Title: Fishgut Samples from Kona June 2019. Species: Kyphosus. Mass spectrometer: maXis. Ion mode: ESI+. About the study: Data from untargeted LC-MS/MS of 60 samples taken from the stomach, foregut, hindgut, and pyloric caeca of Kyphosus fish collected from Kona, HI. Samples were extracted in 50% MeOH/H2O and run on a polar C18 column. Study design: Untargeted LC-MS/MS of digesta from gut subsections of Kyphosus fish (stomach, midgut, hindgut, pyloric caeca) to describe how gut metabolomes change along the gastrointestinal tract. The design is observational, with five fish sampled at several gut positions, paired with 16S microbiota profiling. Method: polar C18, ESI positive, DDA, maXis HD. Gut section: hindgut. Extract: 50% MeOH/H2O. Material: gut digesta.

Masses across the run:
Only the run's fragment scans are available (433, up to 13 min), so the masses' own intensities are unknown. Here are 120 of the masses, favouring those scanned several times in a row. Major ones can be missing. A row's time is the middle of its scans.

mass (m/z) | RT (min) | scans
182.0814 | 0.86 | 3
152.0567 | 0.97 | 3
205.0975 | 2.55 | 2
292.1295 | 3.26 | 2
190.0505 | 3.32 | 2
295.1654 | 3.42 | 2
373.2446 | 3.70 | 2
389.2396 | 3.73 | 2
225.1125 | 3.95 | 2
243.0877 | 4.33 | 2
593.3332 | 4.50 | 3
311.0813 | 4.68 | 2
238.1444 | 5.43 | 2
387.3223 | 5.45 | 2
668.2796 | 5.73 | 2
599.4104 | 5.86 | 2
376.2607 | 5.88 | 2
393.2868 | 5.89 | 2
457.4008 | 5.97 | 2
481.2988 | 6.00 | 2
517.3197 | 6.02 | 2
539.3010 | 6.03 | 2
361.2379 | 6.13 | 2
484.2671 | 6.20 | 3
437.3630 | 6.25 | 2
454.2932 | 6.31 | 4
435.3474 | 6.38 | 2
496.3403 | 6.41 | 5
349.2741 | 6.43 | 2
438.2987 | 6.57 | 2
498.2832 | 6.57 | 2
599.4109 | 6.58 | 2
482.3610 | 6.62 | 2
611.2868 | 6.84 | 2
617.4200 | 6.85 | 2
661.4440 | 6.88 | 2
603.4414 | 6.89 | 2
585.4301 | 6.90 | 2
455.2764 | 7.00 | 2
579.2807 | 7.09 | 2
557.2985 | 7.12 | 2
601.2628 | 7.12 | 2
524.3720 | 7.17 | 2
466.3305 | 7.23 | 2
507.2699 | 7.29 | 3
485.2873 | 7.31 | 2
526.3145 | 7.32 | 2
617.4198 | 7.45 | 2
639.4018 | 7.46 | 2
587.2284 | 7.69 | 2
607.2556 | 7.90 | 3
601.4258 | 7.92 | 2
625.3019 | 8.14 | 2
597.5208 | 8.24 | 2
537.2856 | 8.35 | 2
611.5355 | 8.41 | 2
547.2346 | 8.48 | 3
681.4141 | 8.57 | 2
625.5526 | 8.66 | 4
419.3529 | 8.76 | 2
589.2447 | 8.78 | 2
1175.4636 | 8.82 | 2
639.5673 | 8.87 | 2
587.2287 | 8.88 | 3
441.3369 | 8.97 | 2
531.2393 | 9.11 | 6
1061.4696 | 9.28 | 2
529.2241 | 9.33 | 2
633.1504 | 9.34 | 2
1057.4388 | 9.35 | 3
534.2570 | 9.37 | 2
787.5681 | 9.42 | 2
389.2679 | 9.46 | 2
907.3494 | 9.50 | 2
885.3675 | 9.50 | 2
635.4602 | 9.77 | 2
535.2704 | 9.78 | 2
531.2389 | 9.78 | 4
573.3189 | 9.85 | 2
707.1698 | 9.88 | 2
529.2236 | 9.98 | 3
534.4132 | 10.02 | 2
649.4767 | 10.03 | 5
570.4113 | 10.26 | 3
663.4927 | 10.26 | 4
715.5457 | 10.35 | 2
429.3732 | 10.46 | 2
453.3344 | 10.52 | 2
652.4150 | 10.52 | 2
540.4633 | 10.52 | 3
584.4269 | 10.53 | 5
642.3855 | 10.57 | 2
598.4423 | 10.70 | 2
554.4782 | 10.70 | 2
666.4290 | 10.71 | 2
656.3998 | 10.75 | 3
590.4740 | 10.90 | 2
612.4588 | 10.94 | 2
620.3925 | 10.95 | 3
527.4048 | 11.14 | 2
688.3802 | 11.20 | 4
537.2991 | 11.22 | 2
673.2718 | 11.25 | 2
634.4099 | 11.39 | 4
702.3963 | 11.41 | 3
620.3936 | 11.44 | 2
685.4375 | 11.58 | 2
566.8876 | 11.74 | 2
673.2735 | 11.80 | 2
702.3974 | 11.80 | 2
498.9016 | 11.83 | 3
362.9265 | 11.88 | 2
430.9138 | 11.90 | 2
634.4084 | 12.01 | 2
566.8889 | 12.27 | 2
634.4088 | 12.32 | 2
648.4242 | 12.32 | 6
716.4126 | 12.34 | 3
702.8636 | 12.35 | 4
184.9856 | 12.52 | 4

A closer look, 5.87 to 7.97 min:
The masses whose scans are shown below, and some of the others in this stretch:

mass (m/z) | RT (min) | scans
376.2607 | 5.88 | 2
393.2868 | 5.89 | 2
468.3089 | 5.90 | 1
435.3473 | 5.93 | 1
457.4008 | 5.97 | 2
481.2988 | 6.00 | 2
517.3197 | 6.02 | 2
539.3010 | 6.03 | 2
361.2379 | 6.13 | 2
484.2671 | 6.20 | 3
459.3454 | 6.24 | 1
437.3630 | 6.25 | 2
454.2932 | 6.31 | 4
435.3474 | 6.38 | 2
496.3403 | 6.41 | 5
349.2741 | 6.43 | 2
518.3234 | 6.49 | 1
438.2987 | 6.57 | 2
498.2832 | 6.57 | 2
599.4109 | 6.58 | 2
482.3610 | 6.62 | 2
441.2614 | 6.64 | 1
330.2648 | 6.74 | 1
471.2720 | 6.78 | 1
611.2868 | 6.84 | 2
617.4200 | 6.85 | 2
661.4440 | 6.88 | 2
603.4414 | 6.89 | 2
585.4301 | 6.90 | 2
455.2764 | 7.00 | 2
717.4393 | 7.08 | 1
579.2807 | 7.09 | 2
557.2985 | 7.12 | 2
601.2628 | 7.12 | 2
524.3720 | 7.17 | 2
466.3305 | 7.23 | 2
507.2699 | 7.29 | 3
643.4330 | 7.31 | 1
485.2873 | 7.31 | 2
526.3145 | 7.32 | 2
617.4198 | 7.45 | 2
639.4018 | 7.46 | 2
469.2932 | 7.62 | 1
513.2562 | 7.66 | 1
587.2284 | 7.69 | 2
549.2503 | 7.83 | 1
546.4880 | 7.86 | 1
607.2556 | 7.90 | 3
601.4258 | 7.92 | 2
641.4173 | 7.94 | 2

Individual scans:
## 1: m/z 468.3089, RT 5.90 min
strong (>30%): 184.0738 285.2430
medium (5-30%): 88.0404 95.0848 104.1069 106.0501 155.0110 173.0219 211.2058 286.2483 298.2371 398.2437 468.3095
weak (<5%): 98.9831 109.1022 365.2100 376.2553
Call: [M+H]+ of LPC 14:0, C22H46NO7P (rule-based lipid annotation).
Peak assignments: 95.0848 = C7H11+; 104.1069 = C5H14NO+; 106.0501 = C3H8NO3+; 155.0110 = C3H8O5P+; 173.0219 = C3H10O6P+; 184.0738 = C5H15NO4P+; 211.2058 = C14H27O+; 285.2430 = C17H33O3+ (C5H14NO4P lost); 298.2371 = C17H32NO3+; 365.2100 = C17H34O6P+ (C5H13NO lost); 468.3095 = C22H47NO7P+ precursor

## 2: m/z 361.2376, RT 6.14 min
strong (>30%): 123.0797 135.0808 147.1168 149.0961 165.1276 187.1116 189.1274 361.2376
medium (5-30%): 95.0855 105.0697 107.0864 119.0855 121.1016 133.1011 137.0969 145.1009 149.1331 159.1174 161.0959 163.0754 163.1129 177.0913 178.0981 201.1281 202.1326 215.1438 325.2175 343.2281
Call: Ion formula C22H33O4+; adduct and structure open. Estimated probability 1.00.
Peak assignments: 95.0855 = C7H11+; 105.0697 = C8H9+; 107.0864 = C8H11+; 119.0855 = C9H11+; 121.1016 = C9H13+; 123.0797 = C8H11O+; 133.1011 = C10H13+; 135.0808 = C9H11O+; 137.0969 = C9H13O+; 145.1009 = C11H13+; 147.1168 = C11H15+; 149.0961 = C10H13O+; 149.1331 = C11H17+; 159.1174 = C12H15+; 161.0959 = C11H13O+; 163.0754 = C10H11O2+ (C12H22O2 lost); 165.1276 = C11H17O+ (C11H16O3 lost); 177.0913 = C11H13O2+ (C11H20O2 lost); 178.0981 = C11H14O2+•; 187.1116 = C13H15O+ (C9H18O3 lost); 189.1274 = C13H17O+ (C9H16O3 lost); 201.1281 = C14H17O+ (C8H16O3 lost); 215.1438 = C15H19O+ (C7H14O3 lost); 325.2175 = C22H29O2+ (2 H2O lost); 343.2281 = C22H31O3+ (H2O lost); 361.2376 = C22H33O4+ precursor

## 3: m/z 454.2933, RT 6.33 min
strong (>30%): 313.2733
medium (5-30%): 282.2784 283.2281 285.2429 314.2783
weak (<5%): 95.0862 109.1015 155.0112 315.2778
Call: Lipid: LPE 16:0 (C21H44NO7P, [M+H]+).
Peak assignments: 155.0112 = C3H8O5P+; 282.2784 = C18H36NO+ (C3H9O6P lost); 285.2429 = C17H33O3+ (C4H12NO4P lost); 313.2733 = C19H37O3+ (C2H8NO4P lost)

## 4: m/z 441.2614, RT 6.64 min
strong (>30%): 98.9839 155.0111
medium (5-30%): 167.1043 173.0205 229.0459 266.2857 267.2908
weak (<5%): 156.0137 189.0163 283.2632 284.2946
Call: A weak lead: LPG O-14:1, C20H41O8P, [M+H]+. Estimated probability 0.55.
Peak assignments: 98.9839 = H4O4P+; 155.0111 = C3H8O5P+; 173.0205 = C3H10O6P+; 283.2632 = C18H35O2+ (C2H7O6P lost)

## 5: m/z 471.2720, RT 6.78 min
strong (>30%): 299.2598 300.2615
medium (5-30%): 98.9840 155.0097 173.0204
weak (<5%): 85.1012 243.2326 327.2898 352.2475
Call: Tentative composition C21H44O9P+. Another ion of the same compound would help confirm this.

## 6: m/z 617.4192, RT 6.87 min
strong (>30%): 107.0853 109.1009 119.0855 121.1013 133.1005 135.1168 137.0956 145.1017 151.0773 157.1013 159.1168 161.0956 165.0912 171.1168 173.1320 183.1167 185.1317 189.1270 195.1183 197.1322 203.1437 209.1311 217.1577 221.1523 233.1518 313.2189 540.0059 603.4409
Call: Tentative composition C40H57O5+. Estimated probability 0.54.
Peak assignments: 107.0853 = C8H11+; 109.1009 = C8H13+; 119.0855 = C9H11+; 121.1013 = C9H13+; 133.1005 = C10H13+; 135.1168 = C10H15+; 137.0956 = C9H13O+; 145.1017 = C11H13+; 157.1013 = C12H13+; 159.1168 = C12H15+; 161.0956 = C11H13O+; 165.0912 = C10H13O2+; 171.1168 = C13H15+; 173.1320 = C13H17+; 183.1167 = C14H15+; 185.1317 = C14H17+; 189.1270 = C13H17O+; 197.1322 = C15H17+; 203.1437 = C14H19O+

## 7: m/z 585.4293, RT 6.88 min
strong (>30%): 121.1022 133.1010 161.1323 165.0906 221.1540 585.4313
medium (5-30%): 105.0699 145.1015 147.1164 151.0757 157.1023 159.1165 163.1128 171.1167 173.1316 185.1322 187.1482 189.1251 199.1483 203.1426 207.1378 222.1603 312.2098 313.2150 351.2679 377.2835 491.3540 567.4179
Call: C40H57O3+; most likely C40H56O3 as [M+H]+. No structure assigned. Estimated probability 0.84. Likely class: Prenol lipids.
Peak assignments: 105.0699 = C8H9+; 121.1022 = C9H13+; 133.1010 = C10H13+; 145.1015 = C11H13+; 147.1164 = C11H15+; 151.0757 = C9H11O2+; 159.1165 = C12H15+; 161.1323 = C12H17+; 163.1128 = C11H15O+; 165.0906 = C10H13O2+; 171.1167 = C13H15+; 173.1316 = C13H17+; 185.1322 = C14H17+; 187.1482 = C14H19+; 199.1483 = C15H19+; 203.1426 = C14H19O+; 207.1378 = C13H19O2+; 221.1540 = C14H21O2+; 351.2679 = C25H35O+; 377.2835 = C27H37O+; 567.4179 = C40H55O2+ (H2O lost); 585.4313 = C40H57O3+ precursor
Possible structures for C40H56O3 [M+H]+ (probability): Antheraxanthin, CC(C=CC=C(C)C=CC1=C(C)CC(O)CC1(C)C)=CC=CC=C(C)C=CC=C(C)C=CC12OC1(C)CC(O)CC2(C)C 0.16; capsanthin, CC(C=CC=C(C)C=CC(=O)C1(C)CC(O)CC1(C)C)=CC=CC=C(C)C=CC=C(C)C=CC1=C(C)CC(O)CC1(C)C 0.08; not listed 0.76

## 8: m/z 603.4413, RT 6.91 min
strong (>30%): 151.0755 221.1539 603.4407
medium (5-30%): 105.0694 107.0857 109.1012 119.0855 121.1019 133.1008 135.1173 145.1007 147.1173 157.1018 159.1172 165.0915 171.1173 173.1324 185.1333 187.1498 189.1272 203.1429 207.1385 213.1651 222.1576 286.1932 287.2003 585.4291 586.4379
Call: Tentative composition C40H59O4+. Estimated probability 0.89. Likely class: Prenol lipids.
Peak assignments: 105.0694 = C8H9+; 107.0857 = C8H11+; 109.1012 = C8H13+; 119.0855 = C9H11+; 121.1019 = C9H13+; 133.1008 = C10H13+; 135.1173 = C10H15+; 145.1007 = C11H13+; 147.1173 = C11H15+; 151.0755 = C9H11O2+; 157.1018 = C12H13+; 159.1172 = C12H15+; 165.0915 = C10H13O2+; 171.1173 = C13H15+; 173.1324 = C13H17+; 185.1333 = C14H17+; 189.1272 = C13H17O+; 203.1429 = C14H19O+; 207.1385 = C13H19O2+; 221.1539 = C14H21O2+; 286.1932 = C19H26O2+•; 287.2003 = C19H27O2+; 585.4291 = C40H57O3+ (H2O lost); 586.4379 = C40H58O3+•; 603.4407 = C40H59O4+ precursor

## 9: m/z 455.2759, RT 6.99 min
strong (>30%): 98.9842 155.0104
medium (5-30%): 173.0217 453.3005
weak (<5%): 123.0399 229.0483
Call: C21H44O8P+; most likely C21H43O8P as [M+H]+. No structure assigned. Estimated probability 0.97. Likely class: Glycerophospholipids.
Peak assignments: 98.9842 = H4O4P+; 155.0104 = C3H8O5P+; 173.0217 = C3H10O6P+

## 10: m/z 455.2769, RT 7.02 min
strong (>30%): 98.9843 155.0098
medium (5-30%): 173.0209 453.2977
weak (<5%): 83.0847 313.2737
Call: C21H44O8P+; most likely C21H43O8P as [M+H]+. No structure assigned. Estimated probability 0.97. Likely class: Glycerophospholipids.
Peak assignments: 98.9843 = H4O4P+; 155.0098 = C3H8O5P+; 173.0209 = C3H10O6P+

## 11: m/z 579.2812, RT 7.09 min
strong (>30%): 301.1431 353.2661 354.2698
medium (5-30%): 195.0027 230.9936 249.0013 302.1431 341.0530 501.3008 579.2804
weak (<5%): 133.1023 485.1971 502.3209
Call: A weak lead: SQMG 16:0, C25H48O11S, [M+Na]+. This scan alone may not settle the call. Estimated probability 0.70.
Peak assignments: 230.9936 = C6H8NaO6S+; 301.1431 = C18H21O4+; 341.0530 = C11H17O10S+; 353.2661 = C19H38NaO4+; 579.2804 = C25H48NaO11S+ precursor

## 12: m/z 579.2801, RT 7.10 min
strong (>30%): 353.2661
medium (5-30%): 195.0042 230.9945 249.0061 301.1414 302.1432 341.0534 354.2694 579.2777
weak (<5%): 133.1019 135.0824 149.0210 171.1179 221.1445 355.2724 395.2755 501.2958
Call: Probably SQMG 16:0, C25H48O11S, as [M+Na]+. Estimated probability 0.72.
Peak assignments: 249.0061 = C8H9O7S+; 341.0534 = C11H17O10S+; 353.2661 = C19H38NaO4+; 579.2777 = C25H48NaO11S+ precursor

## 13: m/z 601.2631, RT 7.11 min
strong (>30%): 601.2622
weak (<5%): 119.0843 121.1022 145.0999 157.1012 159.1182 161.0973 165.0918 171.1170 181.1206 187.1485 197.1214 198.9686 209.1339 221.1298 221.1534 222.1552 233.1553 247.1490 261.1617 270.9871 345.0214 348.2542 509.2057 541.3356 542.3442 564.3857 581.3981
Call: Elutes with scan 12, and the two masses fit one molecule, C25H48O11S, as [M+Na]+ there and [M+2Na-H]+ here. From this scan alone: Tentative composition C30H42NaO11+.

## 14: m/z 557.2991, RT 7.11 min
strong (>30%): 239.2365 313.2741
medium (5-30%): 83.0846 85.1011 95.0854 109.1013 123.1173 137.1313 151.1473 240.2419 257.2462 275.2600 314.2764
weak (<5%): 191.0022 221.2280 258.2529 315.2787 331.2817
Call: Appears at about the same time as scan 12, and the two masses fit one molecule, C25H48O11S, as [M+Na]+ there and [M+H]+ here. A weak lead: SQMG 16:0, C25H48O11S, [M+H]+. Estimated probability 0.66.
Peak assignments: 83.0846 = C6H11+; 85.1011 = C6H13+; 95.0854 = C7H11+; 109.1013 = C8H13+; 123.1173 = C9H15+; 151.1473 = C11H19+; 239.2365 = C16H31O+; 313.2741 = C19H37O3+

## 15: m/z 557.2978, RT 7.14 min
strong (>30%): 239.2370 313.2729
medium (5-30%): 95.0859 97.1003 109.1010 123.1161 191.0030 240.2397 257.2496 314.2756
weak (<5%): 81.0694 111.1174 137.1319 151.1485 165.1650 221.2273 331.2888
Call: Appears at about the same time as scan 12, and the two masses fit one molecule, C25H48O11S, as [M+Na]+ there and [M+H]+ here. A weak lead: SQMG 16:0, C25H48O11S, [M+H]+. Estimated probability 0.66.
Peak assignments: 81.0694 = C6H9+; 95.0859 = C7H11+; 97.1003 = C7H13+; 109.1010 = C8H13+; 123.1161 = C9H15+; 239.2370 = C16H31O+; 313.2729 = C19H37O3+

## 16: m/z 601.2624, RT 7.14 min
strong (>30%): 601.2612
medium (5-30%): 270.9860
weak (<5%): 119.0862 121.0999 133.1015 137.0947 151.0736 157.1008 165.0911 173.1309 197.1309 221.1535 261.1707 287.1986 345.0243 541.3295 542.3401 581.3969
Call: Elutes with scan 12, and together they fit one molecule, C25H48O11S, as [M+Na]+ there and [M+2Na-H]+ here. Without that clue: Tentative composition C30H42NaO11+. Estimated probability 0.78.
Peak assignments: 119.0862 = C9H11+; 133.1015 = C10H13+; 137.0947 = C7H14NaO+; 151.0736 = C7H12NaO2+; 157.1008 = C12H13+; 165.0911 = C10H13O2+; 221.1535 = C14H21O2+; 261.1707 = C13H25O5+; 287.1986 = C17H28NaO2+; 601.2612 = C30H42NaO11+ precursor

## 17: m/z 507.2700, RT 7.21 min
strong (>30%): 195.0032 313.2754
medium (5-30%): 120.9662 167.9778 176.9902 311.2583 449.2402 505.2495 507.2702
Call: Probably LPG 16:0, C22H45O9P, as [M+Na]+. Estimated probability 0.82.
Peak assignments: 195.0032 = C3H9NaO6P+; 311.2583 = C19H35O3+; 507.2702 = C22H45NaO9P+ precursor

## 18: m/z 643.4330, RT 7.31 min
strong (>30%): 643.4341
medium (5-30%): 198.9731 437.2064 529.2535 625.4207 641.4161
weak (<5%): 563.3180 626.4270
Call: Tentative composition C40H60NaO5+. This scan alone may not settle the call.

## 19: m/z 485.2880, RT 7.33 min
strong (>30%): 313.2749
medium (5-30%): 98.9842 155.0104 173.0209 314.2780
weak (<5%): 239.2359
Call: Comes out with scan 17, and together they fit one molecule, C22H45O9P, as [M+Na]+ there and [M+H]+ here. Lipid LPG 16:0 (C22H45O9P, [M+H]+), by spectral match. Belongs to lysophosphatidylglycerol.
Peak assignments: 155.0104 = C3H8O5P+; 173.0209 = C3H10O6P+; 313.2749 = C19H37O3+ (C3H9O6P lost)

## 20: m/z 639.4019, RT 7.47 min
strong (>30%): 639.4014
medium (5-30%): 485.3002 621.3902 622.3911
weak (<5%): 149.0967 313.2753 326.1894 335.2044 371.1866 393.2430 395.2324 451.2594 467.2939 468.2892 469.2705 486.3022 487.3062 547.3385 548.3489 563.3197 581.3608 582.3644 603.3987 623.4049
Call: C40H56NaO5+; most likely C40H56O5 as [M+Na]+. No structure assigned. Estimated probability 0.97. Likely class: Prenol lipids.
Peak assignments: 149.0967 = C10H13O+; 371.1866 = C22H27O5+; 393.2430 = C26H33O3+; 451.2594 = C30H36NaO2+ (C10H20O3 lost); 467.2939 = C33H39O2+; 469.2705 = C30H38NaO3+ (C10H18O2 lost); 547.3385 = C33H48NaO5+ (C7H8 lost); 621.3902 = C40H54NaO4+ (H2O lost); 639.4014 = C40H56NaO5+ precursor
Possible structures for C40H56O5 [M+Na]+ (probability): Fucoxanthinol, CC(C=C=C1C(C)(C)CC(O)CC1(C)O)=CC=CC(C)=CC=CC=C(C)C=CC=C(C)C(=O)CC12OC1(C)CC(O)CC2(C)C 0.29; Allenicmytiloxanthin, CC(C=C=C1C(C)(C)CC(O)CC1(C)O)=CC=CC(C)=CC=CC=C(C)C=CC=C(C)C(O)=CC(=O)C1(C)CC(O)CC1(C)C 0.03; not listed 0.68

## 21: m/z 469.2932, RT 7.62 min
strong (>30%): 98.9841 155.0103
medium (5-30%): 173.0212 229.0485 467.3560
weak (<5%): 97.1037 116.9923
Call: A weak lead: LPG O-16:1, C22H45O8P, [M+H]+. Estimated probability 0.69.
Peak assignments: 98.9841 = H4O4P+; 155.0103 = C3H8O5P+; 173.0212 = C3H10O6P+

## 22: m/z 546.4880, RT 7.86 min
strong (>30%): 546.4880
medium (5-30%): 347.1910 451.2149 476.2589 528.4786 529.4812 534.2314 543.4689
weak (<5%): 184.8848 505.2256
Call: Tentative composition C35H64NO3+.

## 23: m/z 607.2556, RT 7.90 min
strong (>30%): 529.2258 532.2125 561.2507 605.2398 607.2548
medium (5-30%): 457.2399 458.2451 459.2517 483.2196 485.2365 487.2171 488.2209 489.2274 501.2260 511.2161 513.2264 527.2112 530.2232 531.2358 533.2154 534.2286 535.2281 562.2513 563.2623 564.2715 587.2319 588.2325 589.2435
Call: C35H35N4O6+; most likely C35H34N4O6 as [M+H]+. No structure assigned.

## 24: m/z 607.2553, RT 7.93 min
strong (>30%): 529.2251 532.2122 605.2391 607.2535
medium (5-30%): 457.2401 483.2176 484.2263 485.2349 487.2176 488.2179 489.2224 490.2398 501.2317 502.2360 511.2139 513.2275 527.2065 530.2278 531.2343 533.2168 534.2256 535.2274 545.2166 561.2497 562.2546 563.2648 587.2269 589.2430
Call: C35H35N4O6+; most likely C35H34N4O6 as [M+H]+. No structure assigned. Estimated probability 0.98. Likely class: Tetrapyrroles and derivatives.
Peak assignments: 484.2263 = C34H30NO2+ (CH5N3O4 lost); 488.2179 = C28H30N3O5+ (C7H5NO lost); 501.2317 = C34H31NO3+•; 511.2139 = C33H27N4O2+; 527.2065 = C33H27N4O3+; 532.2122 = C34H30NO5+ (CH5N3O lost); 534.2256 = C32H30N4O4+•; 561.2497 = C34H33N4O4+ (CH2O2 lost); 563.2648 = C34H35N4O4+ (CO2 lost); 589.2430 = C35H33N4O5+ (H2O lost); 607.2535 = C35H35N4O6+ precursor
Possible structures for C35H34N4O6 [M+H]+ (probability): C=Cc1c(C)c2cc3nc(cc4[nH]c(cc5nc(cc1[nH]2)C(C)=C5CCC(=O)O)c(C)c4C=CC(=O)O)C(CCC(=O)O)=C3C 0.29; C=CC1=C(C)C2=NC1=CC1=NC(=CC3=NC(=C(CC(=O)OC)C4=NC(=C2)C(C)=C4CCC(=O)O)C(C(=O)O)=C3C)C(CC)=C1C (in silico) 0.05; not listed 0.66

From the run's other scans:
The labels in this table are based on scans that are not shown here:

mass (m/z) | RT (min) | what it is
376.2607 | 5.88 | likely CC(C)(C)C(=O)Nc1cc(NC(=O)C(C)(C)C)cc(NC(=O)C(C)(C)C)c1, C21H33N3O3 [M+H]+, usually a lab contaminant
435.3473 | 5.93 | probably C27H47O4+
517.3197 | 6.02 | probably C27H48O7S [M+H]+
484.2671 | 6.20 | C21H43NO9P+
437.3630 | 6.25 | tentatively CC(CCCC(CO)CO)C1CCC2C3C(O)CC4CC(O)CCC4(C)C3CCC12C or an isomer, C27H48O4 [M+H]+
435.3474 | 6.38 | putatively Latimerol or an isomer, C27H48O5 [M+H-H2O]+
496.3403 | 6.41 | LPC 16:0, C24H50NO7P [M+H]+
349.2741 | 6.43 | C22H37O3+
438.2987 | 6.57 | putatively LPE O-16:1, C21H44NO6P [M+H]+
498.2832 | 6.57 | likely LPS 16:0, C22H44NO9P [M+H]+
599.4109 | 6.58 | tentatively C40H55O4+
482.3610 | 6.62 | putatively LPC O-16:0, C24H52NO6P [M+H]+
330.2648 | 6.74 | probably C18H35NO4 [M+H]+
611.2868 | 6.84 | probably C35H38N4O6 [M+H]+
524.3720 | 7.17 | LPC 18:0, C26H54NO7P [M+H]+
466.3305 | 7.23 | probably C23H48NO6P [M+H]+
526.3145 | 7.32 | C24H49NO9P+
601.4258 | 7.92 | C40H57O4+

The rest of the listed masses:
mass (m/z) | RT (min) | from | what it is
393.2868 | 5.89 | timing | probably [M+NH4]+ of the molecule that gives 376.2607 (C21H33N3O3), usually a lab contaminant
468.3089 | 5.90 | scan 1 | LPC 14:0, C22H46NO7P [M+H]+
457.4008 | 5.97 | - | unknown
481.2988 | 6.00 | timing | probably [M+H-2H2O]+ of the molecule that gives 517.3197 (C27H48O7S)
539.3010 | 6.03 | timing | probably [M+Na]+ of the molecule that gives 517.3197 (C27H48O7S)
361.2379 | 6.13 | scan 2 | C22H33O4+
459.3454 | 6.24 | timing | probably [M+Na]+ of the molecule that gives 437.3630 (C27H48O4)
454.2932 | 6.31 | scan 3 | LPE 16:0, C21H44NO7P [M+H]+
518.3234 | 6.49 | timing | probably [M+Na]+ of the molecule that gives 496.3403 (LPC 16:0)
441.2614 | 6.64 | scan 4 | tentatively LPG O-14:1, C20H41O8P [M+H]+
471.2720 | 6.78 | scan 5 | tentatively C21H44O9P+
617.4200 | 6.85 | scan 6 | tentatively C40H57O5+
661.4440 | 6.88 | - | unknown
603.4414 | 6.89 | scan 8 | tentatively C40H59O4+
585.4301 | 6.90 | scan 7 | probably C40H56O3 [M+H]+
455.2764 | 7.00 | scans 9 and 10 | probably C21H43O8P [M+H]+
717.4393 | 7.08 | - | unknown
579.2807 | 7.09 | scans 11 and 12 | likely SQMG 16:0, C25H48O11S [M+Na]+
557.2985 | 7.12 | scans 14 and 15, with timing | probably [M+H]+ of the molecule that gives 579.2807 (likely SQMG 16:0)
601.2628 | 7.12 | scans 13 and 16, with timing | tentatively C30H42NaO11+, though it may just be [M+2Na-H]+ of the molecule that gives 579.2807 (likely SQMG 16:0)
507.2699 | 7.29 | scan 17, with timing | probably [M+Na]+ of the molecule that gives 485.2873 (putatively LPG 16:0)
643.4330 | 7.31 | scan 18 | tentatively C40H60NaO5+
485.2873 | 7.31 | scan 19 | putatively LPG 16:0, C22H45O9P [M+H]+
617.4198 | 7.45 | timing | probably [M+H]+ of the molecule that gives 639.4018 (C40H56O5)
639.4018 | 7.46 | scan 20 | probably C40H56O5 [M+Na]+
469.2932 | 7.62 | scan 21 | tentatively LPG O-16:1, C22H45O8P [M+H]+
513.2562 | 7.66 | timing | probably [M+2Na-H]+ of the molecule that gives 469.2932 (tentatively LPG O-16:1)
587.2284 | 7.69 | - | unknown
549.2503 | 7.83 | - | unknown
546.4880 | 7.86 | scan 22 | tentatively C35H64NO3+
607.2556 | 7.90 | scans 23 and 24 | probably C35H34N4O6 [M+H]+
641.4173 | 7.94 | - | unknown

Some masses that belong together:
- At 5.88 min, 2 masses probably come from one molecule, likely CC(C)(C)C(=O)Nc1cc(NC(=O)C(C)(C)C)cc(NC(=O)C(C)(C)C)c1 (C21H33N3O3), usually a lab contaminant: 376.2607 [M+H]+ and 393.2868 [M+NH4]+.
- At 6.02 min, 3 masses probably come from one molecule, C27H48O7S: 517.3197 [M+H]+, 539.3010 [M+Na]+ and 481.2988 [M+H-2H2O]+.
- At 6.25 min, 2 masses probably come from one molecule, tentatively CC(CCCC(CO)CO)C1CCC2C3C(O)CC4CC(O)CCC4(C)C3CCC12C or an isomer (C27H48O4): 437.3630 [M+H]+ and 459.3454 [M+Na]+.
- At 6.41 min, 2 masses probably come from one molecule, LPC 16:0 (C24H50NO7P): 496.3403 [M+H]+ and 518.3234 [M+Na]+.
- At 7.09 min, 2 masses probably come from one molecule, likely SQMG 16:0 (C25H48O11S): 579.2807 [M+Na]+ and 557.2985 [M+H]+.
- At 7.31 min, 2 masses probably come from one molecule, putatively LPG 16:0 (C22H45O9P): 485.2873 [M+H]+ and 507.2699 [M+Na]+.
- At 7.46 min, 2 masses probably come from one molecule, C40H56O5: 639.4018 [M+Na]+ and 617.4198 [M+H]+.
- At 7.62 min, 2 masses probably come from one molecule, tentatively LPG O-16:1 (C22H45O8P): 469.2932 [M+H]+ and 513.2562 [M+2Na-H]+.